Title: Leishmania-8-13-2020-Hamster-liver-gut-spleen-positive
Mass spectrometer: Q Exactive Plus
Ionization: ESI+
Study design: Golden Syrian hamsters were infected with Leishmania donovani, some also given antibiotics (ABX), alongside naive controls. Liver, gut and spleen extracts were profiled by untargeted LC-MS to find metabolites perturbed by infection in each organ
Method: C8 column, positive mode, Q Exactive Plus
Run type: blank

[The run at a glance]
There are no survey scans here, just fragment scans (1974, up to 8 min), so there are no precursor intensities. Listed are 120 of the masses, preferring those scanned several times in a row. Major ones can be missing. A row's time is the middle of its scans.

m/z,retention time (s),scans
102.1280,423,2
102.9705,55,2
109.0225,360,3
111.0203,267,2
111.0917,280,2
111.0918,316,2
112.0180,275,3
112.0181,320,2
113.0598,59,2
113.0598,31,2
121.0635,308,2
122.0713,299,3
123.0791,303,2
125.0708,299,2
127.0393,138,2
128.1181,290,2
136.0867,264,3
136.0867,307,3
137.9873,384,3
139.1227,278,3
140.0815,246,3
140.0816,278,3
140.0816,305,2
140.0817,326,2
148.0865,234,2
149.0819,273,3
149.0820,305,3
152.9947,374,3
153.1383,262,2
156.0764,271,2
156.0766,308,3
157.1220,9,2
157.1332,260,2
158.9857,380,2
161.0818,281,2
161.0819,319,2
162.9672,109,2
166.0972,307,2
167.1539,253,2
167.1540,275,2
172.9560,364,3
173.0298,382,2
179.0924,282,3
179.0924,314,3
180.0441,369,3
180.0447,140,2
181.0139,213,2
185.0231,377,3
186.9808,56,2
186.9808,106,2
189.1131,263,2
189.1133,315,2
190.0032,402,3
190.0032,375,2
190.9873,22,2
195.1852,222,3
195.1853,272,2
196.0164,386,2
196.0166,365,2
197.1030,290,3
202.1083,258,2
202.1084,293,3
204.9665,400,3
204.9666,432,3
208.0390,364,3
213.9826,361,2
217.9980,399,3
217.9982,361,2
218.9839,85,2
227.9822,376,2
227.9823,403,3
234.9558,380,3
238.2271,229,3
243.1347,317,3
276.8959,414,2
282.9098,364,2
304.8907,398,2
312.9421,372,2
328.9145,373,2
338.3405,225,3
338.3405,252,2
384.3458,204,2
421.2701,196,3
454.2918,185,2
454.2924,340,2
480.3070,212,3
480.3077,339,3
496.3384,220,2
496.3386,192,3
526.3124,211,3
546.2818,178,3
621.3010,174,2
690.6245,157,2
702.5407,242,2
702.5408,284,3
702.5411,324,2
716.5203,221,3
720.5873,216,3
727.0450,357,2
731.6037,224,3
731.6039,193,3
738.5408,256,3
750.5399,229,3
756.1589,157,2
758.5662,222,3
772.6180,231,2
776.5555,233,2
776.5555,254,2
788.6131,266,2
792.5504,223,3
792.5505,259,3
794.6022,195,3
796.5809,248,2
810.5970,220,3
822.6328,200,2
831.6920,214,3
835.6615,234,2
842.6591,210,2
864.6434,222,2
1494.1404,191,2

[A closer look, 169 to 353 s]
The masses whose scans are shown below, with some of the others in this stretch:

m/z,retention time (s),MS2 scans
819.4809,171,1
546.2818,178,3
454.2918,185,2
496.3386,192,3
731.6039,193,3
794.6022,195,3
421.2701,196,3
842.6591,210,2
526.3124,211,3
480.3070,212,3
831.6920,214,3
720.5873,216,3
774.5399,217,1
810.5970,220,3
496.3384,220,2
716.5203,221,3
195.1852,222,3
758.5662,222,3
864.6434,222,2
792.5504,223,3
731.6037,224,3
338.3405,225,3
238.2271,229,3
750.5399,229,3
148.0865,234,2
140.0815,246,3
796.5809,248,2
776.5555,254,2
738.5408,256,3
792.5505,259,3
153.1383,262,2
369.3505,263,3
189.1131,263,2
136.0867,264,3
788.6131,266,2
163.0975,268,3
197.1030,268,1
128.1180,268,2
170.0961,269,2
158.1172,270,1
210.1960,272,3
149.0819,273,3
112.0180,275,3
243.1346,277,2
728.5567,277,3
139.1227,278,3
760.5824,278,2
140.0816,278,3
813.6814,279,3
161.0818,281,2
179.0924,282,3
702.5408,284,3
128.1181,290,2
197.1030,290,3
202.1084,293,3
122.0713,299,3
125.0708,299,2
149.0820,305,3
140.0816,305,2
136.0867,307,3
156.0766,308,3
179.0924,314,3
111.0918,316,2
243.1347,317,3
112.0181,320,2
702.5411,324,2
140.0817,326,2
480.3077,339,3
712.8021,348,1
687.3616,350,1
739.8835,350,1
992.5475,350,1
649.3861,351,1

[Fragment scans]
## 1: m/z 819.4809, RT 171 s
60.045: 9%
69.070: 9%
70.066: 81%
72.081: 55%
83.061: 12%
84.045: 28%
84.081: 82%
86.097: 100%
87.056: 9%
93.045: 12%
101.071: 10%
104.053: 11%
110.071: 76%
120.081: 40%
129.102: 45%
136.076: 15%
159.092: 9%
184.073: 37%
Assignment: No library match. Formula: undetermined. Fragments with one fitting formula: 159.092 C10H11N2+, 120.081 C8H10N+, 110.071 C5H8N3+, 101.071 C4H9N2O+, 93.045 C5H5N2+, 87.056 C3H7N2O+, 86.097 C5H12N+, 84.081 C5H10N+, 84.045 C4H6NO+, 83.061 C4H7N2+, 72.081 C4H10N+, 70.066 C4H8N+, 69.070 C5H9+, 60.045 C2H6NO+. Possible markers: 120.081 (phenylalanine immonium), 110.071 (histidine immonium), 84.081 (lysine or pipecolate immonium).

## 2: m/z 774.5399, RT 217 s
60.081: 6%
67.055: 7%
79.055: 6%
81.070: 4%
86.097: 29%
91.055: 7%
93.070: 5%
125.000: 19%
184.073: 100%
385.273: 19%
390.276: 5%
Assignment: Best ion formula, uncertain: C45H77NO7P+. This scan alone may not settle the call. Estimated probability 0.85.
Peak assignments: 184.073: C5H15NO4P+ | 125.000: C2H6O4P+ | 93.070: C7H9+ | 91.055: C7H7+ | 86.097: C5H12N+ | 81.070: C6H9+ | 79.055: C6H7+ | 67.055: C5H7+ | 60.081: C3H10N+

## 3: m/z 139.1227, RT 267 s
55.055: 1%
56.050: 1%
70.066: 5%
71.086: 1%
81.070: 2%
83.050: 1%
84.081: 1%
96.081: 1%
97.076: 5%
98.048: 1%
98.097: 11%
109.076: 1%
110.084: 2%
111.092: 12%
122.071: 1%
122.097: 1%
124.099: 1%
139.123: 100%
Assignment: The ion is C8H15N2+. Estimated probability 0.99.
Peak assignments: 139.123: C8H15N2+ precursor | 122.097: C8H12N+ loss of NH3 | 111.092: C6H11N2+ loss of C2H4 | 109.076: C6H9N2+ loss of C2H6 | 98.097: C6H12N+ loss of C2H3N | 97.076: C5H9N2+ loss of C3H6 | 96.081: C6H10N+ loss of C2H5N | 84.081: C5H10N+ loss of C3H5N | 81.070: C6H9+ loss of C2H6N2 | 71.086: C5H11+ loss of C3H4N2 | 70.066: C4H8N+ loss of C4H7N | 56.050: C3H6N+ loss of C5H9N | 55.055: C4H7+ loss of C4H8N2

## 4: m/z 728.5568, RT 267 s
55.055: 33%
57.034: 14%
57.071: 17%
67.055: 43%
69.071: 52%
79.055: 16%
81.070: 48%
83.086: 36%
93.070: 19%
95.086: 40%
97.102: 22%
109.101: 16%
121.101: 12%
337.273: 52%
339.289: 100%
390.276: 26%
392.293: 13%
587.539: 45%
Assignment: Ion C41H79NO7P+, likely [M+H]+ of C41H78NO7P; structure open. Estimated probability 0.96. Class: Glycerophospholipids.
Peak assignments: 587.539: C39H71O3+ loss of C2H8NO4P | 392.293: C20H43NO4P+ | 390.276: C20H41NO4P+ | 339.289: C21H39O3+ | 337.273: C21H37O3+ | 121.101: C9H13+ | 109.101: C8H13+ | 97.102: C7H13+ | 95.086: C7H11+ | 93.070: C7H9+ | 83.086: C6H11+ | 81.070: C6H9+ | 79.055: C6H7+ | 69.071: C5H9+ | 67.055: C5H7+ | 57.071: C4H9+ | 57.034: C3H5O+ | 55.055: C4H7+

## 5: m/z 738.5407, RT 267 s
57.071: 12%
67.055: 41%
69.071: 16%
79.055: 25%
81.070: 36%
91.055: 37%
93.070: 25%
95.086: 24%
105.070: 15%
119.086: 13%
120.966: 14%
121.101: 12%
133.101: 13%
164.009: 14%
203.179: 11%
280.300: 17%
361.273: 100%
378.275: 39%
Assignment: The ion is C42H77NO7P+. Estimated probability 1.00.
Peak assignments: 361.273: C23H37O3+ | 280.300: C19H38N+ | 203.179: C15H23+ | 133.101: C10H13+ | 121.101: C9H13+ | 119.086: C9H11+ | 105.070: C8H9+ | 95.086: C7H11+ | 93.070: C7H9+ | 91.055: C7H7+ | 81.070: C6H9+ | 79.055: C6H7+ | 69.071: C5H9+ | 67.055: C5H7+ | 57.071: C4H9+

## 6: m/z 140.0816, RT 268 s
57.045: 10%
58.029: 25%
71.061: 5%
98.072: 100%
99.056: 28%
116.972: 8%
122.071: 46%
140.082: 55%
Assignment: The ion is C6H10N3O+. Estimated probability 0.99.
Peak assignments: 140.082: C6H10N3O+ precursor | 122.071: C6H8N3+ loss of H2O | 99.056: C4H7N2O+ loss of C2H3N | 98.072: C4H8N3+ loss of C2H2O | 71.061: C3H7N2+ loss of C3H3NO | 58.029: C2H4NO+ loss of C4H6N2 | 57.045: C2H5N2+ loss of C4H5NO

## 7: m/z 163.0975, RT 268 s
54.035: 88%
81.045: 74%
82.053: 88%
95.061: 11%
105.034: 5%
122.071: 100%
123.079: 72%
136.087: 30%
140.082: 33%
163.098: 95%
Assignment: The ion is C8H11N4+. Estimated probability 1.00.
Peak assignments: 163.098: C8H11N4+ precursor | 136.087: C7H10N3+ loss of HCN | 123.079: C6H9N3+• | 122.071: C6H8N3+ loss of C2H3N | 95.061: C5H7N2+ loss of C3H4N2 | 81.045: C4H5N2+ loss of C4H6N2 | 54.035: C3H4N+ loss of C5H7N3

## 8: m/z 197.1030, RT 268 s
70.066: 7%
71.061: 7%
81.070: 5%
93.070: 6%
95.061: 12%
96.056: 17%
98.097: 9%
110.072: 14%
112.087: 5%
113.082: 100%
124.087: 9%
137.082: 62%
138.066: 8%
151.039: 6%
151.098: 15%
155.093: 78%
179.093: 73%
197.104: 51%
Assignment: Ion C8H13N4O2+, likely [M+H]+ of C8H12N4O2; structure open. Estimated probability 0.97.
Peak assignments: 197.104: C8H13N4O2+ precursor | 179.093: C8H11N4O+ loss of H2O | 155.093: C6H11N4O+ loss of C2H2O | 151.098: C7H11N4+ loss of CH2O2 | 138.066: C6H8N3O+ loss of C2H5NO | 137.082: C6H9N4+ loss of C2H4O2 | 124.087: C6H10N3+ loss of C2H3NO2 | 113.082: C4H9N4+ loss of C4H4O2 | 112.087: C5H10N3+ loss of C3H3NO2 | 110.072: C5H8N3+ loss of C3H5NO2 | 98.097: C6H12N+ loss of C2HN3O2 | 96.056: C4H6N3+ loss of C4H7NO2 | 95.061: C5H7N2+ loss of C3H6N2O2 | 81.070: C6H9+ loss of C2H4N4O2 | 71.061: C3H7N2+ loss of C5H6N2O2 | 70.066: C4H8N+ loss of C4H5N3O2

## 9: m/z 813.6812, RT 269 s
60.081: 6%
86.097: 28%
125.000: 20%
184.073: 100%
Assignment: SM 42:2;O2, C47H93N2O6P, [M+H]+; sphingomyelin by its class-specific fragments.
Peak assignments: 184.073: C5H15NO4P+ | 125.000: C2H6O4P+ | 86.097: C5H12N+ | 60.081: C3H10N+

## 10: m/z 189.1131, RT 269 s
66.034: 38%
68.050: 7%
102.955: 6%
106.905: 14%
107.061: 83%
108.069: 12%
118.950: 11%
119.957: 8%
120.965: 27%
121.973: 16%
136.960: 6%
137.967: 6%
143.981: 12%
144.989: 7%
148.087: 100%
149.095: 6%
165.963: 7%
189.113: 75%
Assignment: The ion is C10H13N4+. Estimated probability 1.00.
Peak assignments: 189.113: C10H13N4+ precursor | 148.087: C8H10N3+ loss of C2H3N | 108.069: C6H8N2+• | 107.061: C6H7N2+ loss of C4H6N2 | 68.050: C4H6N+ loss of C6H7N3 | 66.034: C4H4N+ loss of C6H9N3

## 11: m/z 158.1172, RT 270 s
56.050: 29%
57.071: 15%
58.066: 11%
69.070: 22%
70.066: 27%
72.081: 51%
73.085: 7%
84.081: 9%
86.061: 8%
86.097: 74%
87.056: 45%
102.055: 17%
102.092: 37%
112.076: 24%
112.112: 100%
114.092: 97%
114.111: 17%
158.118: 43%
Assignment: Ion C8H16NO2+, likely [M+H]+ of C8H15NO2; structure open. Estimated probability 0.86.
Peak assignments: 158.118: C8H16NO2+ precursor | 114.092: C6H12NO+ loss of C2H4O | 112.112: C7H14N+ loss of CH2O2 | 112.076: C6H10NO+ loss of C2H6O | 102.092: C5H12NO+ loss of C3H4O | 102.055: C4H8NO2+ loss of C4H8 | 86.097: C5H12N+ loss of C3H4O2 | 86.061: C4H8NO+ loss of C4H8O | 84.081: C5H10N+ loss of C3H6O2 | 72.081: C4H10N+ loss of C4H6O2 | 70.066: C4H8N+ loss of C4H8O2 | 69.070: C5H9+ loss of C3H7NO2 | 58.066: C3H8N+ loss of C5H8O2 | 57.071: C4H9+ loss of C4H7NO2 | 56.050: C3H6N+ loss of C5H10O2

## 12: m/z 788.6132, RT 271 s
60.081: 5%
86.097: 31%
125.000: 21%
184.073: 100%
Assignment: phosphatidylcholine; PC 36:1; C44H86NO8P; [M+H]+. Only the total of carbons and double bonds is known.
Peak assignments: 184.073: C5H15NO4P+ | 125.000: C2H6O4P+ | 86.097: C5H12N+ | 60.081: C3H10N+

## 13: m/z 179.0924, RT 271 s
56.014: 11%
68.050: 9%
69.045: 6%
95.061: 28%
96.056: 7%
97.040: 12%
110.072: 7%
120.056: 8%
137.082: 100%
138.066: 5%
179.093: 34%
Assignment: The ion is C8H11N4O+. Estimated probability 1.00. Class: Azoles.
Peak assignments: 179.093: C8H11N4O+ precursor | 138.066: C6H8N3O+ loss of C2H3N | 137.082: C6H9N4+ loss of C2H2O | 120.056: C6H6N3+ loss of C2H5NO | 110.072: C5H8N3+ loss of C3H3NO | 97.040: C4H5N2O+ loss of C4H6N2 | 96.056: C4H6N3+ loss of C4H5NO | 95.061: C5H7N2+ loss of C3H4N2O | 69.045: C3H5N2+ loss of C5H6N2O | 68.050: C4H6N+ loss of C4H5N3O | 56.014: C2H2NO+ loss of C6H9N3

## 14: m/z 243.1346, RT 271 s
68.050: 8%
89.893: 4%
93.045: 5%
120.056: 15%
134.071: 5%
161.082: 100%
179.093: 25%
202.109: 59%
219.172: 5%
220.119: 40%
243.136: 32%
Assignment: The ion is C12H15N6+. This ion alone may not settle the call. Estimated probability 0.98.
Peak assignments: 243.136: C12H15N6+ precursor | 202.109: C10H12N5+ loss of C2H3N | 161.082: C8H9N4+ loss of C4H6N2 | 134.071: C7H8N3+ loss of C5H7N3 | 120.056: C6H6N3+ loss of C6H9N3 | 93.045: C5H5N2+ loss of C7H10N4 | 68.050: C4H6N+ loss of C8H9N5

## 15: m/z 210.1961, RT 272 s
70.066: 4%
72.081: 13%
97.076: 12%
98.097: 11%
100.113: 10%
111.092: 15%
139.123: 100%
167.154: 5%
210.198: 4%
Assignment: The ion is C12H24N3+. Estimated probability 0.98.
Peak assignments: 210.198: C12H24N3+ precursor | 167.154: C10H19N2+ loss of C2H5N | 139.123: C8H15N2+ loss of C4H9N | 111.092: C6H11N2+ loss of C6H13N | 100.113: C6H14N+ loss of C6H10N2 | 98.097: C6H12N+ loss of C6H12N2 | 97.076: C5H9N2+ loss of C7H15N | 72.081: C4H10N+ loss of C8H14N2 | 70.066: C4H8N+ loss of C8H16N2

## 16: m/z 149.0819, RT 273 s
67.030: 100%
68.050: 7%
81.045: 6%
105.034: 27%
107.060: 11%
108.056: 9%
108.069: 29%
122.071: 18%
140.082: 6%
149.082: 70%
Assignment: The ion is C7H9N4+. Estimated probability 1.00.
Peak assignments: 149.082: C7H9N4+ precursor | 122.071: C6H8N3+ loss of HCN | 108.069: C6H8N2+• | 108.056: C5H6N3+ loss of C2H3N | 107.060: C6H7N2+ loss of CH2N2 | 81.045: C4H5N2+ loss of C3H4N2 | 68.050: C4H6N+ loss of C3H3N3 | 67.030: C3H3N2+ loss of C4H6N2

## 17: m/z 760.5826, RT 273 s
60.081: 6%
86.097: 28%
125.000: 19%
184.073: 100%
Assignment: PC 34:1, C42H82NO8P, [M+H]+; phosphatidylcholine by its class-specific fragments.
Peak assignments: 184.073: C5H15NO4P+ | 125.000: C2H6O4P+ | 86.097: C5H12N+ | 60.081: C3H10N+

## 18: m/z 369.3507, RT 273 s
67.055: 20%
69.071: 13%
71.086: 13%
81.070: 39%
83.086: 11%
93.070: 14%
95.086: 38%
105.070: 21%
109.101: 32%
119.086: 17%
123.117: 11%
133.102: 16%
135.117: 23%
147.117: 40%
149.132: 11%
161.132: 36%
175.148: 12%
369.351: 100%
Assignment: The ion is C27H45+. Estimated probability 1.00.
Peak assignments: 369.351: C27H45+ precursor | 161.132: C12H17+ | 149.132: C11H17+ | 147.117: C11H15+ | 135.117: C10H15+ | 133.102: C10H13+ | 123.117: C9H15+ | 119.086: C9H11+ | 109.101: C8H13+ | 105.070: C8H9+ | 95.086: C7H11+ | 93.070: C7H9+ | 83.086: C6H11+ | 81.070: C6H9+ | 71.086: C5H11+ | 69.071: C5H9+ | 67.055: C5H7+

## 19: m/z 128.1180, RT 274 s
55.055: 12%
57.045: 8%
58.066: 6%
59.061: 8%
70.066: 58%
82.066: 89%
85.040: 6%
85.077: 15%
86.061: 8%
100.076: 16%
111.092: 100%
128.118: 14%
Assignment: The ion is C6H14N3+. Estimated probability 1.00.
Peak assignments: 128.118: C6H14N3+ precursor | 111.092: C6H11N2+ loss of NH3 | 85.077: C4H9N2+ loss of C2H5N | 82.066: C5H8N+ loss of CH6N2 | 70.066: C4H8N+ loss of C2H6N2 | 59.061: C2H7N2+ loss of C4H7N | 58.066: C3H8N+ loss of C3H6N2 | 57.045: C2H5N2+ loss of C4H9N | 55.055: C4H7+ loss of C2H7N3

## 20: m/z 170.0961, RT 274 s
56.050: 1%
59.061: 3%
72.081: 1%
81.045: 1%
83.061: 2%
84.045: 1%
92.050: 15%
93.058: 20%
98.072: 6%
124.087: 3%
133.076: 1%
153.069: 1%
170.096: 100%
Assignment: The ion is C12H12N+. Estimated probability 1.00. Class: Benzene and substituted derivatives.
Peak assignments: 170.096: C12H12N+ precursor | 153.069: C12H9+ loss of NH3 | 93.058: C6H7N+• | 92.050: C6H6N+ loss of C6H6 | 56.050: C3H6N+ loss of C9H6

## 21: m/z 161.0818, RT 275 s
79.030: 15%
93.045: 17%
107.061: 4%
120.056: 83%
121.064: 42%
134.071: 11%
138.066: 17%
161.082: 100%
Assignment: The ion is C8H9N4+. Estimated probability 1.00.
Peak assignments: 161.082: C8H9N4+ precursor | 134.071: C7H8N3+ loss of HCN | 121.064: C6H7N3+• | 120.056: C6H6N3+ loss of C2H3N | 107.061: C6H7N2+ loss of C2H2N2 | 93.045: C5H5N2+ loss of C3H4N2 | 79.030: C4H3N2+ loss of C4H6N2

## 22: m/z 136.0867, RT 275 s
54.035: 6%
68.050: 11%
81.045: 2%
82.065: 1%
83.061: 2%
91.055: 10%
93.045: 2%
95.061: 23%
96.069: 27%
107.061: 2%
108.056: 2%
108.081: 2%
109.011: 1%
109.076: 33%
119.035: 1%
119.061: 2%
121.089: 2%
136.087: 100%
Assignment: The ion is C7H10N3+. Estimated probability 1.00.
Peak assignments: 136.087: C7H10N3+ precursor | 119.061: C7H7N2+ loss of NH3 | 109.076: C6H9N2+ loss of HCN | 108.056: C5H6N3+ loss of C2H4 | 107.061: C6H7N2+ loss of CH3N | 95.061: C5H7N2+ loss of C2H3N | 93.045: C5H5N2+ loss of C2H5N | 83.061: C4H7N2+ loss of C3H3N | 82.065: C5H8N+ loss of C2H2N2 | 81.045: C4H5N2+ loss of C3H5N | 68.050: C4H6N+ loss of C3H4N2 | 54.035: C3H4N+ loss of C4H6N2

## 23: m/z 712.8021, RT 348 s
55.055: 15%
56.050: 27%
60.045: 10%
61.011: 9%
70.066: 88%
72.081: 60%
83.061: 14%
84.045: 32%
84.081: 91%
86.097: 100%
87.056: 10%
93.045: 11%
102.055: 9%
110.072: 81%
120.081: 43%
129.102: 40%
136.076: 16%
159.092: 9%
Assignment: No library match. Formula: undetermined. Fragments with one fitting formula: 159.092 C10H11N2+, 120.081 C8H10N+, 110.072 C5H8N3+, 102.055 C4H8NO2+, 93.045 C5H5N2+, 87.056 C3H7N2O+, 86.097 C5H12N+, 84.081 C5H10N+, 84.045 C4H6NO+, 83.061 C4H7N2+, 72.081 C4H10N+, 70.066 C4H8N+, 60.045 C2H6NO+, 56.050 C3H6N+, 55.055 C4H7+. Possible markers: 120.081 (phenylalanine immonium), 110.072 (histidine immonium), 84.081 (lysine or pipecolate immonium).

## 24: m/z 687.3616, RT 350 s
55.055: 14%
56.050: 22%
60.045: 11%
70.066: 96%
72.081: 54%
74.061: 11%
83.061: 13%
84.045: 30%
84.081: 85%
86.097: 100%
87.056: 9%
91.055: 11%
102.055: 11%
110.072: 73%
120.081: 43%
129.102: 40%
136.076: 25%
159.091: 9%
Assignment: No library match. Formula: undetermined. Fragments with one fitting formula: 120.081 C8H10N+, 110.072 C5H8N3+, 102.055 C4H8NO2+, 91.055 C7H7+, 87.056 C3H7N2O+, 86.097 C5H12N+, 84.081 C5H10N+, 84.045 C4H6NO+, 83.061 C4H7N2+, 74.061 C3H8NO+, 72.081 C4H10N+, 70.066 C4H8N+, 60.045 C2H6NO+, 56.050 C3H6N+, 55.055 C4H7+. Possible markers: 120.081 (phenylalanine immonium), 110.072 (histidine immonium), 86.097 (leucine or isoleucine immonium).

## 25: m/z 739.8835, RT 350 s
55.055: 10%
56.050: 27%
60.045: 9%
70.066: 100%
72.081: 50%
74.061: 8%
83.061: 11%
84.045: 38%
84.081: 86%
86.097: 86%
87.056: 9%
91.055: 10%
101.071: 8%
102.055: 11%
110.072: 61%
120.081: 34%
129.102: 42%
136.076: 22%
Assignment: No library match. Formula: undetermined. Fragments with one fitting formula: 120.081 C8H10N+, 110.072 C5H8N3+, 102.055 C4H8NO2+, 101.071 C4H9N2O+, 91.055 C7H7+, 87.056 C3H7N2O+, 86.097 C5H12N+, 84.081 C5H10N+, 84.045 C4H6NO+, 83.061 C4H7N2+, 74.061 C3H8NO+, 72.081 C4H10N+, 70.066 C4H8N+, 60.045 C2H6NO+, 56.050 C3H6N+, 55.055 C4H7+. Possible markers: 120.081 (phenylalanine immonium), 110.072 (histidine immonium), 86.097 (leucine or isoleucine immonium).

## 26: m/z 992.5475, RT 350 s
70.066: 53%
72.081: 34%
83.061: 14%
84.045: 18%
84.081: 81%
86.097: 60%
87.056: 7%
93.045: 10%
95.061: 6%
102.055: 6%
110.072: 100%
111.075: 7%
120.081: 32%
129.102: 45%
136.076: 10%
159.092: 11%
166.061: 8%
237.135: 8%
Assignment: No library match. Formula: undetermined. Fragments with one fitting formula: 159.092 C10H11N2+, 120.081 C8H10N+, 110.072 C5H8N3+, 102.055 C4H8NO2+, 95.061 C5H7N2+, 93.045 C5H5N2+, 87.056 C3H7N2O+, 86.097 C5H12N+, 84.081 C5H10N+, 84.045 C4H6NO+, 83.061 C4H7N2+, 72.081 C4H10N+, 70.066 C4H8N+. Possible markers: 120.081 (phenylalanine immonium), 110.072 (histidine immonium), 86.097 (leucine or isoleucine immonium).

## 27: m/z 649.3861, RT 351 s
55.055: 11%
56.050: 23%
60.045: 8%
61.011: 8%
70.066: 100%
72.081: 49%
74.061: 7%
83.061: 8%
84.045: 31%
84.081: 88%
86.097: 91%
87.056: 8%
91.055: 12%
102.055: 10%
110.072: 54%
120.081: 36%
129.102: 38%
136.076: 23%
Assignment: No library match. Formula: undetermined. Fragments with one fitting formula: 120.081 C8H10N+, 110.072 C5H8N3+, 102.055 C4H8NO2+, 91.055 C7H7+, 87.056 C3H7N2O+, 86.097 C5H12N+, 84.081 C5H10N+, 84.045 C4H6NO+, 83.061 C4H7N2+, 74.061 C3H8NO+, 72.081 C4H10N+, 70.066 C4H8N+, 60.045 C2H6NO+, 56.050 C3H6N+, 55.055 C4H7+. Possible markers: 120.081 (phenylalanine immonium), 110.072 (histidine immonium), 84.081 (lysine or pipecolate immonium).

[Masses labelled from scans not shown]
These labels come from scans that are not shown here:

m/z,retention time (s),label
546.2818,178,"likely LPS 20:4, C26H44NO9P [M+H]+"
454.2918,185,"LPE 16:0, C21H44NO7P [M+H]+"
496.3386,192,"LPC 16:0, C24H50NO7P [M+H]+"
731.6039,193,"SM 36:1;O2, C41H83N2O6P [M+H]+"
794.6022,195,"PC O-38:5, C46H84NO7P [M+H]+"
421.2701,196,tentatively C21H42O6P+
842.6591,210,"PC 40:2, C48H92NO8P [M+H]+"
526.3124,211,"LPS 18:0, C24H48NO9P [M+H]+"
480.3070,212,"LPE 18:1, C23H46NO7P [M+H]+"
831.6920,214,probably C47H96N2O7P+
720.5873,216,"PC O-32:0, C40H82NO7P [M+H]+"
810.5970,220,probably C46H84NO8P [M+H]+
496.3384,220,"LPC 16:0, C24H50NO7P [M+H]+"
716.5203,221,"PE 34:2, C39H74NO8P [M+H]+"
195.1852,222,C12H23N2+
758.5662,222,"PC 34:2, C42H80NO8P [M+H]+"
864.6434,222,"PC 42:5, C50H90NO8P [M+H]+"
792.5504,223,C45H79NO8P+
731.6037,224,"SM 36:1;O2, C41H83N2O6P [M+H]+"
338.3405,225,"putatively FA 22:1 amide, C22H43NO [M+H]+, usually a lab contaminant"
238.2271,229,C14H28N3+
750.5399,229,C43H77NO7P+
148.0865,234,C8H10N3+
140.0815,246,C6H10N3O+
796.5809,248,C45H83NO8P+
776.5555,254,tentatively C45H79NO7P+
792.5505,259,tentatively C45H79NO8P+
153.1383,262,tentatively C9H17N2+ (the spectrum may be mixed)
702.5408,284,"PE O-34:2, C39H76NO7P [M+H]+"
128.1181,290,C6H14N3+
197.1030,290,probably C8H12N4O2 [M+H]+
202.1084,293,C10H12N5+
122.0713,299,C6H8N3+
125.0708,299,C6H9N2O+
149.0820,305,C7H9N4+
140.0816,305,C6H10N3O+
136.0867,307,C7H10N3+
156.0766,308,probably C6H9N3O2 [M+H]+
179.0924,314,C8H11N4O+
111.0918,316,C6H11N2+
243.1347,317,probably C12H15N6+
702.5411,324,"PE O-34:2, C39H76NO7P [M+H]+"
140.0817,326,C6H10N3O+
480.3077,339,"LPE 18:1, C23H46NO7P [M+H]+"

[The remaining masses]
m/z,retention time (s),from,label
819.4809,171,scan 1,unknown
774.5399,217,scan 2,tentatively C45H77NO7P+
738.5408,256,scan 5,C42H77NO7P+
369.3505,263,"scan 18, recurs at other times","C27H45+ (perhaps background, or a peak's tail)"
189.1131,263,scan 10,C10H13N4+
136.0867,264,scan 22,C7H10N3+
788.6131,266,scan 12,"PC 36:1, C44H86NO8P [M+H]+"
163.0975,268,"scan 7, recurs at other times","C8H11N4+ (perhaps background, or a peak's tail)"
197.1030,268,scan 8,probably C8H12N4O2 [M+H]+
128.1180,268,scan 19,C6H14N3+
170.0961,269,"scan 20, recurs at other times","C12H12N+ (perhaps background, or a peak's tail)"
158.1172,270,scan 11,probably C8H15NO2 [M+H]+
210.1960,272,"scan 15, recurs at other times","C12H24N3+ (perhaps background, or a peak's tail)"
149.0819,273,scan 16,C7H9N4+
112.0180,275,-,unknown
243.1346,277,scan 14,probably C12H15N6+
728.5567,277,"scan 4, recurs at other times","probably C41H78NO7P [M+H]+ (perhaps background, or a peak's tail)"
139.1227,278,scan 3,C8H15N2+
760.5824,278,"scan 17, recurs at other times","PC 34:1, C42H82NO8P [M+H]+ (perhaps background, or a peak's tail)"
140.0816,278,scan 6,C6H10N3O+
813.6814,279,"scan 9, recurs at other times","SM 42:2;O2, C47H93N2O6P [M+H]+ (perhaps background, or a peak's tail)"
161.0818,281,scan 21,C8H9N4+
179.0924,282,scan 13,C8H11N4O+
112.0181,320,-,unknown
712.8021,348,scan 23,unknown
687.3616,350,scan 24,unknown
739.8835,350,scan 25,unknown
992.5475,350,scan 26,unknown
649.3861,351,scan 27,unknown